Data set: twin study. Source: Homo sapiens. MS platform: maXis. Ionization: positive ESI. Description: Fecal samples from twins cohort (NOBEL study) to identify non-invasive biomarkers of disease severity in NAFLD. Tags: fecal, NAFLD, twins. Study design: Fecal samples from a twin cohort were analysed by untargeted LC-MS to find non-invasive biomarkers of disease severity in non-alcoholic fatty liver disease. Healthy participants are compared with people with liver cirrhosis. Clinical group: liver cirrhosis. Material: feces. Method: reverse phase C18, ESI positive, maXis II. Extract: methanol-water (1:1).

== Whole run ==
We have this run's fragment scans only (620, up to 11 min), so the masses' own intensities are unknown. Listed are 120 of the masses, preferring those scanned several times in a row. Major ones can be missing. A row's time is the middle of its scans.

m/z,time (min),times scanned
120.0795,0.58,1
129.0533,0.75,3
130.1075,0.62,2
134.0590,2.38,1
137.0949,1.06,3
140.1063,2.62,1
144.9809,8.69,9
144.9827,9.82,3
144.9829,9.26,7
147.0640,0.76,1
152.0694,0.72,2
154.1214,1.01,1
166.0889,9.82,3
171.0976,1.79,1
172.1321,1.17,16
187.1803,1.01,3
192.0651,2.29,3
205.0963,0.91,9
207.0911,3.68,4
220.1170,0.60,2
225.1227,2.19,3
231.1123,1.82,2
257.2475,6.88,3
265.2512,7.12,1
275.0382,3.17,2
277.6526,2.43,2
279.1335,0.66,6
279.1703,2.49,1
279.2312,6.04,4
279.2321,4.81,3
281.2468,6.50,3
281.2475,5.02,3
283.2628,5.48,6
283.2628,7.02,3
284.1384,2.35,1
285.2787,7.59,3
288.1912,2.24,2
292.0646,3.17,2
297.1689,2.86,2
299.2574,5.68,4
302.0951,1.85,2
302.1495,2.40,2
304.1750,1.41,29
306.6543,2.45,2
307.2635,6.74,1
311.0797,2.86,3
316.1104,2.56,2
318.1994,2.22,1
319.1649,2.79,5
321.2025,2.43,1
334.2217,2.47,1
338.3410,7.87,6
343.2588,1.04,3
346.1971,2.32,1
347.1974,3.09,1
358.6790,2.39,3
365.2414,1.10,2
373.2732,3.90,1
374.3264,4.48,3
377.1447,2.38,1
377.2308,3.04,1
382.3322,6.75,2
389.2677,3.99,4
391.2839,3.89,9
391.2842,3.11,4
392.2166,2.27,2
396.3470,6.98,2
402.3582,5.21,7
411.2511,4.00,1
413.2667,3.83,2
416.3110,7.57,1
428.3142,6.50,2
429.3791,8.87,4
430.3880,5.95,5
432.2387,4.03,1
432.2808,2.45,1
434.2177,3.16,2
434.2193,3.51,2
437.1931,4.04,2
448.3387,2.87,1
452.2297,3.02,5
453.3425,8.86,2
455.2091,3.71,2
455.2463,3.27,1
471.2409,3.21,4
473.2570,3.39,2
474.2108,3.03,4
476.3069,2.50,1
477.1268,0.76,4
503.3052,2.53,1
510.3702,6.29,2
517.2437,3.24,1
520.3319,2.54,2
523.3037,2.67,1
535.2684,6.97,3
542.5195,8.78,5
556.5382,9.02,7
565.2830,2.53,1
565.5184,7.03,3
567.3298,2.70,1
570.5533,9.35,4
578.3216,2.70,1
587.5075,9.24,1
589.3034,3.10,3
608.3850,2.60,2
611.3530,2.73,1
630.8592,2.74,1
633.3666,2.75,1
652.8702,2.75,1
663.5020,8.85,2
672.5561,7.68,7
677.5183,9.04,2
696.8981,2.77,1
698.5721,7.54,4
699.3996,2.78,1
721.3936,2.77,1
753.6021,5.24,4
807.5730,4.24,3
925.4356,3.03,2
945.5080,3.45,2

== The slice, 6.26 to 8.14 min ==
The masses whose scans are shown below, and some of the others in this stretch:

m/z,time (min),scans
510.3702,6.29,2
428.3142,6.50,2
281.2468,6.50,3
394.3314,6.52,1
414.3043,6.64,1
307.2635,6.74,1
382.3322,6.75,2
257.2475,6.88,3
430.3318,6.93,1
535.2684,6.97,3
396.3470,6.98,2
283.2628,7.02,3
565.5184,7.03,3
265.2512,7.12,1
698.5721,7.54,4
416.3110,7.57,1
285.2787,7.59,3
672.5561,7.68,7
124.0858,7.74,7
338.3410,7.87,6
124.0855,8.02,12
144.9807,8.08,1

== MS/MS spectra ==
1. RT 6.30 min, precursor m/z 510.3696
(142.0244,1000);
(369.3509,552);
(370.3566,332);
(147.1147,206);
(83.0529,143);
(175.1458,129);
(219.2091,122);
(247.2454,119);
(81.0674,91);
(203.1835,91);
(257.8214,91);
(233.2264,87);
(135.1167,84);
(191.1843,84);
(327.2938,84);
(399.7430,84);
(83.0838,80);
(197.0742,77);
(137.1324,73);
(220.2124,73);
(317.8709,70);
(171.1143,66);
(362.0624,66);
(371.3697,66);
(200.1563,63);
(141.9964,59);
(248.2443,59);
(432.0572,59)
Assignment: Losses from the precursor: C2H8NO4P to 369.3509. [M+H]+ of C29H52NO4P; best candidate, uncertain: CC(C)CCCC(C)C1CCC2C3CC=C4CC(OP(=O)(O)OCCN)CCC4(C)C3CCC12C. Likely class: Steroids and steroid derivatives.
Candidates, with the chance of each: 0.53 CC(C)CCCC(C)C1CCC2C3CC=C4CC(OP(=O)(O)OCCN)CCC4(C)C3CCC12C as [M+H]+; 0.05 CC(C)CCCC(C)C1CCC2C3CC=C4CC(OP5(=O)OCCO5)CCC4(C)C3CCC12C as [M+NH4]+; 0.42 something else

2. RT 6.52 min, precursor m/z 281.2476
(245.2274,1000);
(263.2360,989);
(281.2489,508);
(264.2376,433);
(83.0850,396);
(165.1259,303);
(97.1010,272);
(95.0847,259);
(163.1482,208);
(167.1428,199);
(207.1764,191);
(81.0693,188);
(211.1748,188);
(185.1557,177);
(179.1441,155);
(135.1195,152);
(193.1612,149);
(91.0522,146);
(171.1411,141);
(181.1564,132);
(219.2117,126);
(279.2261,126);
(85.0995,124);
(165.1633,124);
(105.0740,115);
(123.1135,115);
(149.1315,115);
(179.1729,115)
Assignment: Losses from the precursor: H2O to 263.2360, 2 H2O to 245.2274. Ion formula C18H33O2+; adduct and structure open.

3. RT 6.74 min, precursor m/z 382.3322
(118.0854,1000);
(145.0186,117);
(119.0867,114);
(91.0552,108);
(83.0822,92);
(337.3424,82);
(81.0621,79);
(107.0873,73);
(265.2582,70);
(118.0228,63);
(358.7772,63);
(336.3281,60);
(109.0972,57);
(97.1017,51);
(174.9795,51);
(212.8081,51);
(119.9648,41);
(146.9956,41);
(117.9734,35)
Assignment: A weak lead: FA 18:1 amide of valine, C23H43NO3, [M+H]+.

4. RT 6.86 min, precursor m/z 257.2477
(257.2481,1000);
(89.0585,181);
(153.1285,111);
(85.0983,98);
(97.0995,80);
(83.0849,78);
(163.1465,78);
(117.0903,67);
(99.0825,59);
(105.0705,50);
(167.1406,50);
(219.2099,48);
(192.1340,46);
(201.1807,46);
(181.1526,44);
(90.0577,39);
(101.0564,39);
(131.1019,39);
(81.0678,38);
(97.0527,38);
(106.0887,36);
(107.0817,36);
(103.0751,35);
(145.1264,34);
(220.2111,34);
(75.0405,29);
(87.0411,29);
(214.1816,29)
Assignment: Fragments: 117.0903 C6H13O2+, 97.0995 C7H13+, 83.0849 C6H11+. Ion formula C16H33O2+; adduct and structure open.

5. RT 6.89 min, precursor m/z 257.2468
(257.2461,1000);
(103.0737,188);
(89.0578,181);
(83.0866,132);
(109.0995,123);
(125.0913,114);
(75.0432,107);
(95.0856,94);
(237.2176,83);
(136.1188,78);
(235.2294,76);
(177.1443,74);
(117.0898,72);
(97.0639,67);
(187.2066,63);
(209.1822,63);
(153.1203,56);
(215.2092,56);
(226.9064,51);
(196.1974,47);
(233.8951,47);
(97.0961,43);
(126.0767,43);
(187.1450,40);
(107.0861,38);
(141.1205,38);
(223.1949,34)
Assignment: C16H33O2+; most likely C16H32O2 as [M+H]+. No structure assigned.

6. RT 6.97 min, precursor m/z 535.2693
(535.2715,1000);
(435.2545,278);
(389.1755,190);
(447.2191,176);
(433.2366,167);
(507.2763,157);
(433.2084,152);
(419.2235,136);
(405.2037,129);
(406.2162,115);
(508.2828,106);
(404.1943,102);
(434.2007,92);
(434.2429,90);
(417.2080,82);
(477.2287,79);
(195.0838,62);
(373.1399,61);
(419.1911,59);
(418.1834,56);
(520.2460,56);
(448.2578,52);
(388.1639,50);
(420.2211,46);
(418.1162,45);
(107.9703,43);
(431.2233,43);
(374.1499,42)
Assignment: Losses from the precursor: CO to 507.2763.

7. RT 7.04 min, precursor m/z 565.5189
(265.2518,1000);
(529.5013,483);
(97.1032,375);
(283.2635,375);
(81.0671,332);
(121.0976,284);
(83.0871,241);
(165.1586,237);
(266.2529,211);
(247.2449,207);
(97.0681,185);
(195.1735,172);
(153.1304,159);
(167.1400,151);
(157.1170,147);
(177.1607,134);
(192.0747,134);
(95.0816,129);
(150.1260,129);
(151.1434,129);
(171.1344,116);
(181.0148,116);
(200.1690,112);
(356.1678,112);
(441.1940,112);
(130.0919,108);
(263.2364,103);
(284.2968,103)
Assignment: Peaks explained: 283.2635 C18H35O2+, 265.2518 C18H33O+, 195.1735 C13H23O+. Ion formula C36H69O4+; adduct and structure open. Some main peaks are unassigned, so the spectrum may be mixed.

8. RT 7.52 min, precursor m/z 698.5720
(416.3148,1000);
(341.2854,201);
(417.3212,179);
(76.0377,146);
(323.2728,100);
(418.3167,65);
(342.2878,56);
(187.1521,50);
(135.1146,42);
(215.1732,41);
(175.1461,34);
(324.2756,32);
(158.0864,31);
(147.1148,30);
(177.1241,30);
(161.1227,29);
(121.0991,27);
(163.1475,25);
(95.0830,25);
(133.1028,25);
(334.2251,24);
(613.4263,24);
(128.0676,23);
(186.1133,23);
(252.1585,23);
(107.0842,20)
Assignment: [M+H]+ of C44H75NO5; a weak lead is CCCCCCCCC=CCCCCCCCC(=O)OC1CCC2(C)C(CCC3C2CCC2(C)C(C(C)CCC(=O)NCC(=O)O)CCC32)C1 or something close to it. Likely class: Steroids and steroid derivatives.

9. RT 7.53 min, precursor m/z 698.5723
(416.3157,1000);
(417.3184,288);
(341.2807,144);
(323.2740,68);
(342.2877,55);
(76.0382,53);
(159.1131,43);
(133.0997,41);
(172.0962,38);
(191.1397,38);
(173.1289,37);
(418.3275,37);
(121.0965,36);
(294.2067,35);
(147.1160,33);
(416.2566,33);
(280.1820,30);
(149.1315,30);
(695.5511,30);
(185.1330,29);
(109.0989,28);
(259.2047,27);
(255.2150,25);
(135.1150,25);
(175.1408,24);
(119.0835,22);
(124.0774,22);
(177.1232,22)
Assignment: Assigned ions: 416.3157 C26H42NO3+, 341.2807 C24H37O+, 323.2740 C24H35+, 76.0382 C2H6NO2+. [M+H]+ of C44H75NO5; a weak lead is CCCCCCCCC=CCCCCCCCC(=O)OC1CCC2(C)C(CCC3C2CCC2(C)C(C(C)CCC(=O)NCC(=O)O)CCC32)C1 or something close to it. Likely class: Steroids and steroid derivatives.

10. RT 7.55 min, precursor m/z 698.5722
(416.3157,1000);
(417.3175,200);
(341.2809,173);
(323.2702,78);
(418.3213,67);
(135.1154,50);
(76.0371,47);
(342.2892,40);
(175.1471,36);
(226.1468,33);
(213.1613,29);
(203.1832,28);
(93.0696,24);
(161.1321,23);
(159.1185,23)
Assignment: [M+H]+ of C44H75NO5; a weak lead is CCCCCCCCC=CCCCCCCCC(=O)OC1CCC2(C)C(CCC3C2CCC2(C)C(C(C)CCC(=O)NCC(=O)O)CCC32)C1 or something close to it. Likely class: Steroids and steroid derivatives.

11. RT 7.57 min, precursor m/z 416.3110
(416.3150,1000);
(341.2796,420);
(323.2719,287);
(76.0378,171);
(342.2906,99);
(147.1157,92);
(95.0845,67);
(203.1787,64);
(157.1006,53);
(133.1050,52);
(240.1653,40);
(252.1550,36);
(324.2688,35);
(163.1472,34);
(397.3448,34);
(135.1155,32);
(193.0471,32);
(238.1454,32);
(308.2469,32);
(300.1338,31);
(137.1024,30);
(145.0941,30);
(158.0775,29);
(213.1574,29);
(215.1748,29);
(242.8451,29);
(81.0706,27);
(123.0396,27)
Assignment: Losses from the precursor: C2H5NO2 to 341.2796. Fragments with one fitting formula: 157.1006 C12H13+, 81.0706 C6H9+, 76.0378 C2H6NO2+.

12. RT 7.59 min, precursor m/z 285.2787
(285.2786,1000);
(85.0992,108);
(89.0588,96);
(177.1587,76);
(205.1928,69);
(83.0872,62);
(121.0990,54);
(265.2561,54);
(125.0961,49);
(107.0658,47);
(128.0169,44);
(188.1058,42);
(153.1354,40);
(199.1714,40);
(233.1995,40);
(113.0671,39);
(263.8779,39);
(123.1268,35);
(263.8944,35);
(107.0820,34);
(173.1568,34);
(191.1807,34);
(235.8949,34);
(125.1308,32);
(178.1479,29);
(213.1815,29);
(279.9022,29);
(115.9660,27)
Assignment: Peaks explained: 205.1928 C15H25+, 125.0961 C8H13O+, 121.0990 C9H13+, 85.0992 C6H13+. Best ion formula, uncertain: C18H37O2+.

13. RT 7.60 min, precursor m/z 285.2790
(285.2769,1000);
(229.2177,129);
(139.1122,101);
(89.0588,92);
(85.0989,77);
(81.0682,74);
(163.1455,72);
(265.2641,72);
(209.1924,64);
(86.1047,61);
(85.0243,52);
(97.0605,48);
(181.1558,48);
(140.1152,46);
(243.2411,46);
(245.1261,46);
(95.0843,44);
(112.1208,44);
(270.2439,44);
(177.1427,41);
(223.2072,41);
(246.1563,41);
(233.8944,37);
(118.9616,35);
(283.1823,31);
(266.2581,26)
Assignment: Losses from the precursor: C4H8 to 229.2177. Ion formula C18H37O2+; adduct and structure open. This scan alone may not settle the call.

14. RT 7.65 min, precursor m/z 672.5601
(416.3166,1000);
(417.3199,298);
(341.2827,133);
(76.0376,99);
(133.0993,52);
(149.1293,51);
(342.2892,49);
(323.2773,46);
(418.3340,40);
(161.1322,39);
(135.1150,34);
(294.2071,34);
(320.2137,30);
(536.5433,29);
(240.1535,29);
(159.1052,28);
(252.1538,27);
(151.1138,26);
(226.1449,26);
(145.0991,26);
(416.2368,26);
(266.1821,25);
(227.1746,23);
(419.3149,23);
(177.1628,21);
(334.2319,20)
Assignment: C42H74NO5+; most likely C42H73NO5 as [M+H]+. No structure assigned. Likely class: Steroids and steroid derivatives. This scan alone may not settle the call.
Candidates for C42H73NO5 [M+H]+, with the chance of each: 0.47 CCCCCCCCCCCCCCCC(=O)OC1CCC2(C)C(CCC3C2CCC2(C)C(C(C)CCC(=O)NCC(=O)O)CCC32)C1; 0.03 CCCCCCCCCCCCCCCC(=O)OC1CC2C(CCC3CCCCC32C)C2CCC(C(C)CCC(=O)NCC(=O)O)C12C (in silico); 0.50 something else

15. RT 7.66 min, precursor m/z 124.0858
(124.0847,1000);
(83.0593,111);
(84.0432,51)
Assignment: Ion formula C6H10N3+; adduct and structure open. Likely class: Diazines. This scan alone may not settle the call.

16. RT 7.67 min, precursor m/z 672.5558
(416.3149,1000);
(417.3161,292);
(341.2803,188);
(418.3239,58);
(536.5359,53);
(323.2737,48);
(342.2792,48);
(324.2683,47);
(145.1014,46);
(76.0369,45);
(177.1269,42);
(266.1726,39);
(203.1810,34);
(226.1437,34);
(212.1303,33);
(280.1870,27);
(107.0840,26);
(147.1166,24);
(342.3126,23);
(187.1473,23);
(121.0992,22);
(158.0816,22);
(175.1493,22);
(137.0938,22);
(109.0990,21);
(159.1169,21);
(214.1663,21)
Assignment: [M+H]+ of C42H73NO5; a weak lead is CCCCCCCCCCCCCCCC(=O)OC1CCC2(C)C(CCC3C2CCC2(C)C(C(C)CCC(=O)NCC(=O)O)CCC32)C1 or something close to it. Likely class: Steroids and steroid derivatives.

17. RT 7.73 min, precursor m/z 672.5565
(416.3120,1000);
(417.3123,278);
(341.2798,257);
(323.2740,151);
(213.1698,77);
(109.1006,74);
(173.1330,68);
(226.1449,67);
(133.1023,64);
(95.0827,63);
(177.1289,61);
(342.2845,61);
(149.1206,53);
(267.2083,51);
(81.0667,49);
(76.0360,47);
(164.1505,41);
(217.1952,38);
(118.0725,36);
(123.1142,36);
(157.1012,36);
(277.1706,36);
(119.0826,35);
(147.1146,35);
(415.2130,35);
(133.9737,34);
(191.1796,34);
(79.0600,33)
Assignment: Assigned product ions: 416.3120 C26H42NO3+, 341.2798 C24H37O+, 323.2740 C24H35+, 109.1006 C8H13+. Best ion formula, uncertain: C42H74NO5+.
Candidates for C42H73NO5 [M+H]+, with the chance of each: 0.25 CCCCCCCCCCCCCCCC(=O)OC1CCC2(C)C(CCC3C2CCC2(C)C(C(C)CCC(=O)NCC(=O)O)CCC32)C1; 0.75 something else

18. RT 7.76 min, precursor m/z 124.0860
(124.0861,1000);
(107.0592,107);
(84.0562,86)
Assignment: Losses from the precursor: NH3 to 107.0592. C6H10N3+; most likely C6H9N3 as [M+H]+. No structure assigned. This scan alone may not settle the call.
Candidates for C6H9N3 [M+H]+, with the chance of each: 0.38 2-amino-4,6-dimethylpyrimidine, Cc1cc(C)nc(N)n1; 0.03 2,5-dimethylpyrimidin-4-amine, Cc1ncc(C)c(N)n1; 0.03 2,4,6-trimethyl-1,3,5-triazine, Cc1nc(C)nc(C)n1; 0.56 something else

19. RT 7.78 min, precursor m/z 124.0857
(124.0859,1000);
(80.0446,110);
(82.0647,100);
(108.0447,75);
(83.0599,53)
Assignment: Best ion formula, uncertain: C6H10N3+.

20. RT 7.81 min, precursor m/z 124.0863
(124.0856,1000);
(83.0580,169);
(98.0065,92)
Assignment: Ion formula C6H10N3+; adduct and structure open. This scan alone may not settle the call.

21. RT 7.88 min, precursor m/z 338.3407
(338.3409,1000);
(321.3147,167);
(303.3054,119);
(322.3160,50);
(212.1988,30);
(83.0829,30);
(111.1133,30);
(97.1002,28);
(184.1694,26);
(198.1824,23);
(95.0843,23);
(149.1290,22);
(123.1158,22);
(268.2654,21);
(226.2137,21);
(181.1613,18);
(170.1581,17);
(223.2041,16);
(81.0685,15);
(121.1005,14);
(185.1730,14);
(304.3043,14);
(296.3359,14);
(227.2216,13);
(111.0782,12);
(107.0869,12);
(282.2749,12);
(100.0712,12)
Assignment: Losses from the precursor: NH3 to 321.3147. Probably FA 22:1 amide, C22H43NO, as [M+H]+.

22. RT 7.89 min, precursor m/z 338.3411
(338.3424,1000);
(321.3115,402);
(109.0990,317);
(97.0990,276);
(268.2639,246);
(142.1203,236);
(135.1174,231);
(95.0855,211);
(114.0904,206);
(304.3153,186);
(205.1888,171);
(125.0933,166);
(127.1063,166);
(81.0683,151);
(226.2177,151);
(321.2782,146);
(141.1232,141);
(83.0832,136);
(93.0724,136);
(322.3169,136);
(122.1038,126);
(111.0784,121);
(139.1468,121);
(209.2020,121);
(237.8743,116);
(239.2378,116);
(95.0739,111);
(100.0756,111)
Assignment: Losses from the precursor: NH3 to 321.3115. Fragments: 321.3115 C22H41O+, 268.2639 C17H34NO+, 109.0990 C8H13+, 97.0990 C7H13+. A weak lead: FA 22:1 amide, C22H43NO, [M+H]+.

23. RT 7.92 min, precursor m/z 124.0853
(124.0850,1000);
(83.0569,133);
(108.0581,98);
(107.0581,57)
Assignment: Losses from the precursor: NH3 to 107.0581. Ion formula C6H10N3+; adduct and structure open. This scan alone may not settle the call.

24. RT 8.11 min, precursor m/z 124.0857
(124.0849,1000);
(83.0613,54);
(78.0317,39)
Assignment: Ion formula C6H10N3+; adduct and structure open. This scan alone may not settle the call.

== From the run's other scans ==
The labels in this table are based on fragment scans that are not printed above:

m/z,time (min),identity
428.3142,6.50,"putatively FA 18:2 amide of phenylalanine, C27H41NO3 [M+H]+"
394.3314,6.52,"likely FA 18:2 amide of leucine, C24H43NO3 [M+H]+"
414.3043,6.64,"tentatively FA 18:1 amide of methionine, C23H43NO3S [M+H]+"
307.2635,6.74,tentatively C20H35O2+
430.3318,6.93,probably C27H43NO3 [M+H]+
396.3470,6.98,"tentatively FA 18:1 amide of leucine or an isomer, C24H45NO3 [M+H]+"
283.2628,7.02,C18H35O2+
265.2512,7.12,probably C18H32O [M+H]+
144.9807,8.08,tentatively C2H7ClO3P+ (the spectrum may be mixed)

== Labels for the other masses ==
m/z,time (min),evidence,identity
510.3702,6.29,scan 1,"tentatively CC(C)CCCC(C)C1CCC2C3CC=C4CC(OP(=O)(O)OCCN)CCC4(C)C3CCC12C, C29H52NO4P [M+H]+"
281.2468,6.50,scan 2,C18H33O2+
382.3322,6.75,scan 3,"tentatively FA 18:1 amide of valine, C23H43NO3 [M+H]+"
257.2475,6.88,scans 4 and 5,probably C16H32O2 [M+H]+
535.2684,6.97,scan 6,no label
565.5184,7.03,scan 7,probably C36H69O4+ (the spectrum may be mixed)
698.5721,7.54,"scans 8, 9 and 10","tentatively CCCCCCCCC=CCCCCCCCC(=O)OC1CCC2(C)C(CCC3C2CCC2(C)C(C(C)CCC(=O)NCC(=O)O)CCC32)C1 or an isomer, C44H75NO5 [M+H]+"
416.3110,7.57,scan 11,no label
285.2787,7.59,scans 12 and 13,tentatively C18H37O2+
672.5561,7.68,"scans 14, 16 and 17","tentatively CCCCCCCCCCCCCCCC(=O)OC1CCC2(C)C(CCC3C2CCC2(C)C(C(C)CCC(=O)NCC(=O)O)CCC32)C1 or an isomer, C42H73NO5 [M+H]+"
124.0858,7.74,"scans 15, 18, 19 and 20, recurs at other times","probably C6H9N3 [M+H]+ (perhaps background, or a peak's tail)"
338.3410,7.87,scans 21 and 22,"likely FA 22:1 amide, C22H43NO [M+H]+, usually a lab contaminant"
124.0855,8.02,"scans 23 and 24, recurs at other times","probably C6H10N3+ (perhaps background, or a peak's tail)"